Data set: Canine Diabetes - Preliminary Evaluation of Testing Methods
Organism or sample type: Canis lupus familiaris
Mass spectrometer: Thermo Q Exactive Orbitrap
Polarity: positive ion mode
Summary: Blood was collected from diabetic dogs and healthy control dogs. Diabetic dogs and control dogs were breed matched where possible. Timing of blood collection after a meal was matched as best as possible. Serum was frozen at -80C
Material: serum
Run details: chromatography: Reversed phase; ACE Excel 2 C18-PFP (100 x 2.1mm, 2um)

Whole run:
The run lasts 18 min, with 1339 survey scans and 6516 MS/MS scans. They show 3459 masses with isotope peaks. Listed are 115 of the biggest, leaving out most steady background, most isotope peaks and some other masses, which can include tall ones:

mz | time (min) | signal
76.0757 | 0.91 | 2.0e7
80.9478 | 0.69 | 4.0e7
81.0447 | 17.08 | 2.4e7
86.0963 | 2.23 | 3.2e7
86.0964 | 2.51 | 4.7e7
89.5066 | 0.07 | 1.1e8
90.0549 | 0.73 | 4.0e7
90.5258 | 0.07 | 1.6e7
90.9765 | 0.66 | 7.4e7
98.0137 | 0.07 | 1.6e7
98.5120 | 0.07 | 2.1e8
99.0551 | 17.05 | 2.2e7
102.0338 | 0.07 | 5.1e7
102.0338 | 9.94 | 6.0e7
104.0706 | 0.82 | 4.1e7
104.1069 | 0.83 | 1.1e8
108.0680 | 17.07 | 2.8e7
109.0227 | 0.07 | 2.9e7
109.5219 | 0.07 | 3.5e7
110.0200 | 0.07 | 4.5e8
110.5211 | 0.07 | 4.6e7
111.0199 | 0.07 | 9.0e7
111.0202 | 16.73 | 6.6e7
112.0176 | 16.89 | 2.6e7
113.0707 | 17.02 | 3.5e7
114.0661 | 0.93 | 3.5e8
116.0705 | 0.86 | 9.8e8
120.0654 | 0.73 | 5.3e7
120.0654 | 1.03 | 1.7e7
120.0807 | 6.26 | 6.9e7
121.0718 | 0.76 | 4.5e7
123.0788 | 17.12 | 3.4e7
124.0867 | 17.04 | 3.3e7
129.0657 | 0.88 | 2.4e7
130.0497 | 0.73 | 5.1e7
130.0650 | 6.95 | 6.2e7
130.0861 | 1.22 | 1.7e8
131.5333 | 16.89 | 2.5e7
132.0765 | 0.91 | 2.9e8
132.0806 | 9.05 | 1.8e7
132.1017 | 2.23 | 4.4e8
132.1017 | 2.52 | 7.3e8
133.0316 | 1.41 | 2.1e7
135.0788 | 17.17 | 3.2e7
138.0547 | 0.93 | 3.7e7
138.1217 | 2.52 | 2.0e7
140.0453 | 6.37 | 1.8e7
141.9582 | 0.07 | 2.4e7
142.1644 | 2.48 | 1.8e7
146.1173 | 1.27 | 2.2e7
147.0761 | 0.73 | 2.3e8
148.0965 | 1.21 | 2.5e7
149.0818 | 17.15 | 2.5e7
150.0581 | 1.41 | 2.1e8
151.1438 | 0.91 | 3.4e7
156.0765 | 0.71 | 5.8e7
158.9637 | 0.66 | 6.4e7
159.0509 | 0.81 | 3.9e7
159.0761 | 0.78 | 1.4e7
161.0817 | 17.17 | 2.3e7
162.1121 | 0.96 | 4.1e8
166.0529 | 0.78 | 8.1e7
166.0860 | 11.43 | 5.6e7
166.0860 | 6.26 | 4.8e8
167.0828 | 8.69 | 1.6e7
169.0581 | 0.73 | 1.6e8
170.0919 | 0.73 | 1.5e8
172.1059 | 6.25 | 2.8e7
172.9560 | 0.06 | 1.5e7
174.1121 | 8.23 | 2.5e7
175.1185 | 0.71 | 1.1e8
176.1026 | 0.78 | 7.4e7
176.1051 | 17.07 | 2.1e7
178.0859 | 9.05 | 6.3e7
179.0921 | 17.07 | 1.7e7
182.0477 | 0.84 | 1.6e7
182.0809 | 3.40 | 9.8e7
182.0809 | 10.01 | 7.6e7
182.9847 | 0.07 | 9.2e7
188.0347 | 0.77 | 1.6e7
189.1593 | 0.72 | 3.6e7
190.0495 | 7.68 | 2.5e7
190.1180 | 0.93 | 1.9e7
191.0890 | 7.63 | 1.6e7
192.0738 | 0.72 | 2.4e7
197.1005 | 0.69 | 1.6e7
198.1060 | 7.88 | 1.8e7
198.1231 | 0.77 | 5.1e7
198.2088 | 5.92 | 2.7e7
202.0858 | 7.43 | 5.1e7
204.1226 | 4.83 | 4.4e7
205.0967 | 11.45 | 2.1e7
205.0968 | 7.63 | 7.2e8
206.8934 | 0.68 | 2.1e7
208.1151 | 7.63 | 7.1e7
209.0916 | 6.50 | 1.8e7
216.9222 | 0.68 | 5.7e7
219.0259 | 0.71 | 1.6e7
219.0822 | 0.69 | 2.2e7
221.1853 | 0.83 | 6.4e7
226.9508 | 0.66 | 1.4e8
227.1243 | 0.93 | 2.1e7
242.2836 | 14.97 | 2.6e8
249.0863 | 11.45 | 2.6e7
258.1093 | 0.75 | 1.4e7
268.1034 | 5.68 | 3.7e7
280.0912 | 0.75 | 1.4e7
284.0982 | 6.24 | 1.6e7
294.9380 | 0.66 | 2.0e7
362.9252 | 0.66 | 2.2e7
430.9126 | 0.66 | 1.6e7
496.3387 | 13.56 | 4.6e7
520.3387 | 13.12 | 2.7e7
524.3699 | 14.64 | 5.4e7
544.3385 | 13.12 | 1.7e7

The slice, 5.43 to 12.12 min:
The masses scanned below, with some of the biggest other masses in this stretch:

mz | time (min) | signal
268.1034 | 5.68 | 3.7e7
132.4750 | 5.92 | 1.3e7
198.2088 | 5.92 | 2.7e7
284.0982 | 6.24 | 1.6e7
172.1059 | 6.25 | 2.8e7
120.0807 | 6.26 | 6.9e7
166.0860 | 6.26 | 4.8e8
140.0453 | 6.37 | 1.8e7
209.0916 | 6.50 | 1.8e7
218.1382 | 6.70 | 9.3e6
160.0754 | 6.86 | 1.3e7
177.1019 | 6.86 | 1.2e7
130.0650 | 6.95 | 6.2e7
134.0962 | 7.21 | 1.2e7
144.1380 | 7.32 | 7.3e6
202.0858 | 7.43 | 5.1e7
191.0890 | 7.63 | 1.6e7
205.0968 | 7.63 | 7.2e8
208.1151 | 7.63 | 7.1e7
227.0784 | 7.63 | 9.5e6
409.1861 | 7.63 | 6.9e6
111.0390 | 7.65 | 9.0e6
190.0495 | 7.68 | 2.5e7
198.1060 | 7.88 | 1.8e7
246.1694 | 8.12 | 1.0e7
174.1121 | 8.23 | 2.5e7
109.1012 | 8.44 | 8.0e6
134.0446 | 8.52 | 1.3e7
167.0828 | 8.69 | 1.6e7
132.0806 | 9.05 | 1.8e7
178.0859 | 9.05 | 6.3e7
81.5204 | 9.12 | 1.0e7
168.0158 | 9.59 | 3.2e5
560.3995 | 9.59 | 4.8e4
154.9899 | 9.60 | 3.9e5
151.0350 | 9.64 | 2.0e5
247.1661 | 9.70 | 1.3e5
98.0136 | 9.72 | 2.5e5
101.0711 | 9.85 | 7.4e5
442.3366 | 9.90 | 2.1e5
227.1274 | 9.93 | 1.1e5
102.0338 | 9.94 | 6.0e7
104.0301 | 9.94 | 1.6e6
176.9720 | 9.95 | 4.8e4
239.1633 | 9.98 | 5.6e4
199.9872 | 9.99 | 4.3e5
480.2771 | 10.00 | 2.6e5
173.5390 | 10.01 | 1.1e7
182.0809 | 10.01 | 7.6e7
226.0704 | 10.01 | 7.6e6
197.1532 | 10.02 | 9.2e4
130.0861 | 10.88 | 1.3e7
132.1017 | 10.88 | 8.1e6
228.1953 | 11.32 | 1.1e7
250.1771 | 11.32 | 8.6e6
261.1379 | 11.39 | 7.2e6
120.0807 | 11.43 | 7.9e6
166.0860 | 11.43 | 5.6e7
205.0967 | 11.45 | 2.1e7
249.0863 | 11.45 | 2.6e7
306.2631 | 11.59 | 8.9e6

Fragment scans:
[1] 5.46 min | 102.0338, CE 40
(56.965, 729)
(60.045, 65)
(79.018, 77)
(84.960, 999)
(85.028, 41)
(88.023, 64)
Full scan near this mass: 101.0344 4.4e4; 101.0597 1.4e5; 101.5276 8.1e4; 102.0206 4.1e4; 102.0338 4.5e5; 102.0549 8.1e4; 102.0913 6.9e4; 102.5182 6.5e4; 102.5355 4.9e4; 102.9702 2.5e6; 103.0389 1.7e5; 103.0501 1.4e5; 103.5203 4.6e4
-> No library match. No formula scored well.

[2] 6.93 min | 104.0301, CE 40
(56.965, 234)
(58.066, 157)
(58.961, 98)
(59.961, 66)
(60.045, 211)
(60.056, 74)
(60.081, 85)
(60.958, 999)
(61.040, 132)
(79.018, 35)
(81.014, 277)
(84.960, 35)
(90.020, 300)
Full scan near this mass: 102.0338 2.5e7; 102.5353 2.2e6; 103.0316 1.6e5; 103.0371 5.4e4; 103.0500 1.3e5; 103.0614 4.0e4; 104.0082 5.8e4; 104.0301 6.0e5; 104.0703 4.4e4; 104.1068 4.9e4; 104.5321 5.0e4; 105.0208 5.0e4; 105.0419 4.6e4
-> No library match. No formula scored well.

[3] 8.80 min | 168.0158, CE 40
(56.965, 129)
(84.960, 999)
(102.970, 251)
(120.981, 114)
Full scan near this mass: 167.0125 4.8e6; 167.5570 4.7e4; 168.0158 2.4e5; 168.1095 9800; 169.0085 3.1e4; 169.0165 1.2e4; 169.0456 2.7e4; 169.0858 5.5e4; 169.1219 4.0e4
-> Likely inorganic or metal-containing ion. Confidence 0.80.

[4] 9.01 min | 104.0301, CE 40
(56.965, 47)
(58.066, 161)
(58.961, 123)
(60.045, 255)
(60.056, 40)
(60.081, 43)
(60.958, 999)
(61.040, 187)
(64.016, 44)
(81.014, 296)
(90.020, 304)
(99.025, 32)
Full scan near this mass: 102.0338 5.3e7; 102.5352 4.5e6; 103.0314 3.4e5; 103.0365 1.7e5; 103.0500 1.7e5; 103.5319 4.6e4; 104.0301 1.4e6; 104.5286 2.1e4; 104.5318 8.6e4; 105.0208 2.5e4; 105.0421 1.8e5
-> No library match. No formula scored well.

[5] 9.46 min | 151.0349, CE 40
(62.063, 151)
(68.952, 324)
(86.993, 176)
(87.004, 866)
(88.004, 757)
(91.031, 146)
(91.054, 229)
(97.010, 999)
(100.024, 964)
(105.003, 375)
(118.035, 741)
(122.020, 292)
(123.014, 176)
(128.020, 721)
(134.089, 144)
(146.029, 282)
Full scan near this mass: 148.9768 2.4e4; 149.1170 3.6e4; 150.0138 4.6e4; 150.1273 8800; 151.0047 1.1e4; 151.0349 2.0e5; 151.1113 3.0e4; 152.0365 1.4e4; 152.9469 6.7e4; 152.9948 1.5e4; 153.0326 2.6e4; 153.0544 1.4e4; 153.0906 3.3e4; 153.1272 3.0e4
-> Probably not a sample metabolite as such: magnesium adduct ion, MgC5H7N2O2+. A better scan would help confirm this. Confidence 0.70.

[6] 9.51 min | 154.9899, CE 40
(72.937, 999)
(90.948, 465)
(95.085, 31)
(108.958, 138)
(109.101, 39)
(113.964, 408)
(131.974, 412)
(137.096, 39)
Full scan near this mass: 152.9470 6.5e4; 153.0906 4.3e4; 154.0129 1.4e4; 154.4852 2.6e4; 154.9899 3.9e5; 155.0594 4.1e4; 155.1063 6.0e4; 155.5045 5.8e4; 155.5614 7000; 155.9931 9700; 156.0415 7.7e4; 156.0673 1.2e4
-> Likely inorganic or metal-containing ion. Confidence 0.80.

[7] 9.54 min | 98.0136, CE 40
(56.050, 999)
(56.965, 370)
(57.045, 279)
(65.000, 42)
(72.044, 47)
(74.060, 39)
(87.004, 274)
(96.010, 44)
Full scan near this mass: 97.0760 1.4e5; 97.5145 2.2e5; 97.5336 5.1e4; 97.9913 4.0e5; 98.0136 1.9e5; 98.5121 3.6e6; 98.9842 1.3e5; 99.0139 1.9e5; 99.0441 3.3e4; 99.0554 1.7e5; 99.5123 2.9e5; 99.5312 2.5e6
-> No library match. No formula scored well. The spectrum may be mixed.

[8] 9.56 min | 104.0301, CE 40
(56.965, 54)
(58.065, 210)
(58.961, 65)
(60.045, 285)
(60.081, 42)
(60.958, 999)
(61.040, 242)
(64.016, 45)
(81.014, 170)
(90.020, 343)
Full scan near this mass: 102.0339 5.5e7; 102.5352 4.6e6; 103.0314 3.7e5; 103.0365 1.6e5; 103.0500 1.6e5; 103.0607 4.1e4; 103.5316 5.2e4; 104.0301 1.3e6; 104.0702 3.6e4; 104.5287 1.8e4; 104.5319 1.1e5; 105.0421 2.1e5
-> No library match. No formula scored well.

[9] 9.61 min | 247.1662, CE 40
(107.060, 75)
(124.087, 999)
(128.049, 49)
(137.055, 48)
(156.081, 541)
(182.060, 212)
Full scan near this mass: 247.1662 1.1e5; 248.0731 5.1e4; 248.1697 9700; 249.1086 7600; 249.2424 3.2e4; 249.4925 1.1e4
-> Tentative composition C12H19N6+. A better scan would help confirm this. Confidence 0.90.
Assigned peaks:
  107.060 = C6H7N2+ (loss of C6H12N4)
  124.087 = C6H10N3+ (loss of C6H9N3)
  128.049 = C9H6N+ (loss of C3H13N5)

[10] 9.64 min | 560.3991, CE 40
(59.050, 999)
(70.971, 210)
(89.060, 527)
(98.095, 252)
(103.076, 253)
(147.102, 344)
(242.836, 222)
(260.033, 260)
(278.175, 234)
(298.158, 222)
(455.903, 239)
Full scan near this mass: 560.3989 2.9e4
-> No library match. No formula scored well.

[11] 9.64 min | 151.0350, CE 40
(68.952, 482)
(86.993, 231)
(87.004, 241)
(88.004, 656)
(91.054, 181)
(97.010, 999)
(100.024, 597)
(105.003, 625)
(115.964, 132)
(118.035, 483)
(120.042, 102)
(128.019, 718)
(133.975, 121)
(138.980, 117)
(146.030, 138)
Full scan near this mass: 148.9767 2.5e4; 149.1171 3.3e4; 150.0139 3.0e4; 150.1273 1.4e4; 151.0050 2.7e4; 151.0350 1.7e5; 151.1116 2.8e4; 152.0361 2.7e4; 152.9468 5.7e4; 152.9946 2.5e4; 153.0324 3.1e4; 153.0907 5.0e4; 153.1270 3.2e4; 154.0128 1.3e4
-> Probably not a sample metabolite as such: magnesium adduct ion, MgC5H7N2O2+. Confidence 0.72.

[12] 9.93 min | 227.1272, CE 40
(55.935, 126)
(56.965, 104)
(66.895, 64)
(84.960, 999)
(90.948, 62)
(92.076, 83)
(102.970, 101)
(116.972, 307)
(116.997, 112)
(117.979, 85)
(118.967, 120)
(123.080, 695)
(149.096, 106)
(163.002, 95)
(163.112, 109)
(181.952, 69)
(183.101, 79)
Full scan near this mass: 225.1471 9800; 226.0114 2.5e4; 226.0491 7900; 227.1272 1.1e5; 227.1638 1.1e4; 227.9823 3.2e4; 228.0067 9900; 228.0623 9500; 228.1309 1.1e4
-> Ion formula C12H19O4+; adduct and structure open. A better scan would help confirm this. Much of the strong signal is not assigned to this ion.

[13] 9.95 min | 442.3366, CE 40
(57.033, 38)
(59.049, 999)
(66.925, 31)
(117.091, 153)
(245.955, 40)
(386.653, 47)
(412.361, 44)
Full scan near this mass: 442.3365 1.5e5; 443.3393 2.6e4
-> Likely PPG (7), CC(O)COC(C)COC(C)COC(C)COC(C)COC(C)COC(C)CO (C21H44O8, [M+NH4]+). Confidence 0.82. Likely class: Organooxygen compounds.
Assigned peaks:
  59.049 = C3H7O+
  117.091 = C6H13O2+
Chance of each structure for C21H44O8 [M+NH4]+:
  PPG (7), CC(O)COC(C)COC(C)COC(C)COC(C)COC(C)COC(C)CO (82%)
  CC(O)COCC(C)OCC(C)OCC(C)OCC(C)OCC(C)OCC(C)O (3%)
  other (15%)

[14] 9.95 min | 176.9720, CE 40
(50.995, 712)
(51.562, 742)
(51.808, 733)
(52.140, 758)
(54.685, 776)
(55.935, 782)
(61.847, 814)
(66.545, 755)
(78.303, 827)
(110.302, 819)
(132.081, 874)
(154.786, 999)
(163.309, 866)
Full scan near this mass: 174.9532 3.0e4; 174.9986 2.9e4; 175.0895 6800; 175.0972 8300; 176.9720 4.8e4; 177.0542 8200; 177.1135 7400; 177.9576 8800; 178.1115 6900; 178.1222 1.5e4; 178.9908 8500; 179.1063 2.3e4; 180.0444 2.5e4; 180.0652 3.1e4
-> Likely inorganic or metal-containing ion. A better scan would help confirm this. Confidence 0.77.

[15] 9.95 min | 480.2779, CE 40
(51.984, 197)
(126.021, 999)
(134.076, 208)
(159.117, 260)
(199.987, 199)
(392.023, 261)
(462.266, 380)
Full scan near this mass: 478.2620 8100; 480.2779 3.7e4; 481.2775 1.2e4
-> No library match. Ranked ion formulas (unconfirmed): C26H42NO5S+ 0.18.

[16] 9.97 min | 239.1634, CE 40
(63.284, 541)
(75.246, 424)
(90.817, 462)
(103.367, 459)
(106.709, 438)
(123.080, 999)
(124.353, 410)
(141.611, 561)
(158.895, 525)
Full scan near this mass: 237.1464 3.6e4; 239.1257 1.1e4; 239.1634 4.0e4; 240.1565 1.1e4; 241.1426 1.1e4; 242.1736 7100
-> Tentative composition C14H23O3+. A better scan would help confirm this. Much of the strong signal is not assigned to this ion.

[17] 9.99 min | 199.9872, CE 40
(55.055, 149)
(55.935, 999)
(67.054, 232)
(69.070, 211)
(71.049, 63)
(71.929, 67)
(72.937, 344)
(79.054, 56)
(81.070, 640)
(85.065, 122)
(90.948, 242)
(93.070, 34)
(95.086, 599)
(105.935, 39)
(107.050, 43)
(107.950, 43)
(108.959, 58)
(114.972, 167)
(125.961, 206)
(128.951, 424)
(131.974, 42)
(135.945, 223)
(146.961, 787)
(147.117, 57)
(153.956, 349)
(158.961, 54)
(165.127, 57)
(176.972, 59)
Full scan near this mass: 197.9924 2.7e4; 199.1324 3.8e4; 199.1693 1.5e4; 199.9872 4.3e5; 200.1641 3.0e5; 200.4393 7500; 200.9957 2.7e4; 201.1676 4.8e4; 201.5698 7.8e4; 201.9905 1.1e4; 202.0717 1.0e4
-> Probably not a sample metabolite as such: iron adduct ion, FeC5H8N2O3+. Confidence 0.97.

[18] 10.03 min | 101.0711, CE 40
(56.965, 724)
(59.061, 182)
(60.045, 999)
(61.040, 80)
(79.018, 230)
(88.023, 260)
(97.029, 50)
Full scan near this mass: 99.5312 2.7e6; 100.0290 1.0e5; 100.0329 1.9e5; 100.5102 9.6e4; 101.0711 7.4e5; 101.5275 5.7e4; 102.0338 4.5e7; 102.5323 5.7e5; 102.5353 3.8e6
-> Tentative composition C4H9N2O+. A better scan would help confirm this. Much of the strong signal is not assigned to this ion.

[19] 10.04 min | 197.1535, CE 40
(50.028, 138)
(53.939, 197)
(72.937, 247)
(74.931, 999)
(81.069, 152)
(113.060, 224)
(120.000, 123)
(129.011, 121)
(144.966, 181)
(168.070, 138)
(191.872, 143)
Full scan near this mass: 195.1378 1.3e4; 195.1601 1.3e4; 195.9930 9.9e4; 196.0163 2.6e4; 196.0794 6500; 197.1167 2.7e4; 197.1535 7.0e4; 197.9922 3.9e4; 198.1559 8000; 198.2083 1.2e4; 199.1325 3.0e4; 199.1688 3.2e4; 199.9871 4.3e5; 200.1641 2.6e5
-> Tentative composition C12H21O2+. A better scan would help confirm this. Much of the strong signal is not assigned to this ion.

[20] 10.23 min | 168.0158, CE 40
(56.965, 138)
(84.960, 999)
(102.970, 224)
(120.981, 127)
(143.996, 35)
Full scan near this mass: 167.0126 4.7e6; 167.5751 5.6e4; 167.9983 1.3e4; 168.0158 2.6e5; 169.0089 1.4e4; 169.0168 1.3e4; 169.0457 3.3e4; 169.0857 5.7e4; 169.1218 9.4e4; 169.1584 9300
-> Likely inorganic or metal-containing ion. Confidence 0.80.

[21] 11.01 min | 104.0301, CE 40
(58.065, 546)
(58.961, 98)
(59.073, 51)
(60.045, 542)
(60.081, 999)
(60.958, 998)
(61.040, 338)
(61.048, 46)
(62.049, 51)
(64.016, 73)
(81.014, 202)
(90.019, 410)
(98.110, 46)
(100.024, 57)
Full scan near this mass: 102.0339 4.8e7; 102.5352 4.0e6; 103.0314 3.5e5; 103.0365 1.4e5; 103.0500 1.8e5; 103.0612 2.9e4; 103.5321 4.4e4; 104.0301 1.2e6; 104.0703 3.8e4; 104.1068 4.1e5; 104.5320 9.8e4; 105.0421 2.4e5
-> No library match. No formula scored well.

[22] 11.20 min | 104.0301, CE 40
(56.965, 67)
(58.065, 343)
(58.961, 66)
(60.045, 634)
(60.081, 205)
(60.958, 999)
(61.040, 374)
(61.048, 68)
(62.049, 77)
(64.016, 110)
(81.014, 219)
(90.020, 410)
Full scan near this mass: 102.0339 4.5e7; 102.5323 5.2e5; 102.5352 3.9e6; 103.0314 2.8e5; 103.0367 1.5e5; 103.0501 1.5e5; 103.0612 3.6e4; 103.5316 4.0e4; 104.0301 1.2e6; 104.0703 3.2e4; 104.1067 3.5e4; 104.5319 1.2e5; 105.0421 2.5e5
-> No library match. No formula scored well.

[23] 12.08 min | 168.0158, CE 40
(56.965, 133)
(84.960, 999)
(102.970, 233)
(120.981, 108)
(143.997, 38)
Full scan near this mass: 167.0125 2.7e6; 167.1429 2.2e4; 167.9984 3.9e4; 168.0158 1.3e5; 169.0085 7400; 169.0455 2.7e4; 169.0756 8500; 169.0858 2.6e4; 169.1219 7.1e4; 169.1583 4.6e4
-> Likely inorganic or metal-containing ion. Confidence 0.80.

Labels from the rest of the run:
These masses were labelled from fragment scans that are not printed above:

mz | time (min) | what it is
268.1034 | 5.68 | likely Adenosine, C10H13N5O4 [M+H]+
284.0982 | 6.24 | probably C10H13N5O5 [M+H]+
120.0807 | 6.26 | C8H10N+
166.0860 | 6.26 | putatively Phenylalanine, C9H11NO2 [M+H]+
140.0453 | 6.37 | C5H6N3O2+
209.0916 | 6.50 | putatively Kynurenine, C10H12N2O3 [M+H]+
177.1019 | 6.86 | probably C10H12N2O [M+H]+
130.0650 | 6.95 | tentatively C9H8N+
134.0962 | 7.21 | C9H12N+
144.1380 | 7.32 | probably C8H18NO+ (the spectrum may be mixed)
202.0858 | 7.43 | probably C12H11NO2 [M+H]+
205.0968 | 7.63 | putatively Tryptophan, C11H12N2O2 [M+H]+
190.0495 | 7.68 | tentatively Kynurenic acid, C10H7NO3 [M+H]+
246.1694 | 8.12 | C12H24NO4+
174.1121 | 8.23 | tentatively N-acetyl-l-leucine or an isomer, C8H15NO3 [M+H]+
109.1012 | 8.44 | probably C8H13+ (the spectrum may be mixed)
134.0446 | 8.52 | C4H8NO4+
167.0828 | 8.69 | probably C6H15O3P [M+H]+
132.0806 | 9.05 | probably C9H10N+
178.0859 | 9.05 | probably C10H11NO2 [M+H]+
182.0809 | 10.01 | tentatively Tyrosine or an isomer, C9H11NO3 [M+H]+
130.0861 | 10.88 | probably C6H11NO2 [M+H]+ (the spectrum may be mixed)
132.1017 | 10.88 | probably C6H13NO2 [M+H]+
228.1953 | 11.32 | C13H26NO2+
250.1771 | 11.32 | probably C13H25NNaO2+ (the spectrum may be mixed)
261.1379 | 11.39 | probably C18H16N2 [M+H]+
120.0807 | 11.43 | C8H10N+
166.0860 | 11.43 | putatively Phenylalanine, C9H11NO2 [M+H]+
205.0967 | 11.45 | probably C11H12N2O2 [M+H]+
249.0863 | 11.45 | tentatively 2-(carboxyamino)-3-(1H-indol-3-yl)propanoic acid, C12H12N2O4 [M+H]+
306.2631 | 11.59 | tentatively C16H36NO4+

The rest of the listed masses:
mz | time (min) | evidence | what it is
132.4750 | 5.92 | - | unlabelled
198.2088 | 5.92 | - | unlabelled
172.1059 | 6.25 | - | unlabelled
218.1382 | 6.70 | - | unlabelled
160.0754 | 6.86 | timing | probably [M+H-NH3]+ of the molecule that gives 177.1019 (C10H12N2O)
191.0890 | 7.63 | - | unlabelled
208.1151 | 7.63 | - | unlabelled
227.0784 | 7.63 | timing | probably [M+Na]+ of the molecule that gives 205.0968 (putatively Tryptophan)
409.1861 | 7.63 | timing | probably [2M+H]+ of the molecule that gives 205.0968 (putatively Tryptophan)
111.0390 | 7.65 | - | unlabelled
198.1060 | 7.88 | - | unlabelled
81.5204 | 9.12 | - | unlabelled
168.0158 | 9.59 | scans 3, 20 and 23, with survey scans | probably an isotope peak of 167.0125
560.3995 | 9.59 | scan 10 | unlabelled
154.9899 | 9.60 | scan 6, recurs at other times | probably an inorganic or metal-containing ion (perhaps background, or a peak's tail)
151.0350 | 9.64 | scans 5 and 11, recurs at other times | probably a magnesium adduct ion (perhaps background, or a peak's tail)
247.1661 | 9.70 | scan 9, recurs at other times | tentatively C12H19N6+ (perhaps background, or a peak's tail)
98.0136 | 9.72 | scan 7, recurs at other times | unlabelled (perhaps background, or a peak's tail)
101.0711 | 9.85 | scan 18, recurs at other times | tentatively C4H9N2O+ (the spectrum may be mixed) (perhaps background, or a peak's tail)
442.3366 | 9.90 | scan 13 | likely PPG (7), C21H44O8 [M+NH4]+, usually a lab contaminant
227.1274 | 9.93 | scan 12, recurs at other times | probably C12H19O4+ (the spectrum may be mixed) (perhaps background, or a peak's tail)
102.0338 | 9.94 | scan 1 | unlabelled
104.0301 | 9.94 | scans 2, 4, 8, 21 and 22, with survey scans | probably an isotope peak of 102.0338
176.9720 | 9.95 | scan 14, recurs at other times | probably an inorganic or metal-containing ion (perhaps background, or a peak's tail)
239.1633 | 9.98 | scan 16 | tentatively C14H23O3+ (the spectrum may be mixed)
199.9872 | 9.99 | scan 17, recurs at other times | probably an iron adduct ion (perhaps background, or a peak's tail)
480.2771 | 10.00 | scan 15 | unlabelled
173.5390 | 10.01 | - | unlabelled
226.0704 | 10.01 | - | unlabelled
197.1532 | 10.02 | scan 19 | tentatively C12H21O2+ (the spectrum may be mixed)

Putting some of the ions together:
- At 6.86 min, 2 masses probably come from one molecule, C10H12N2O: 177.1019 [M+H]+ and 160.0754 [M+H-NH3]+.
- At 7.63 min, 3 masses probably come from one molecule, putatively Tryptophan (C11H12N2O2): 205.0968 [M+H]+, 227.0784 [M+Na]+ and 409.1861 [2M+H]+.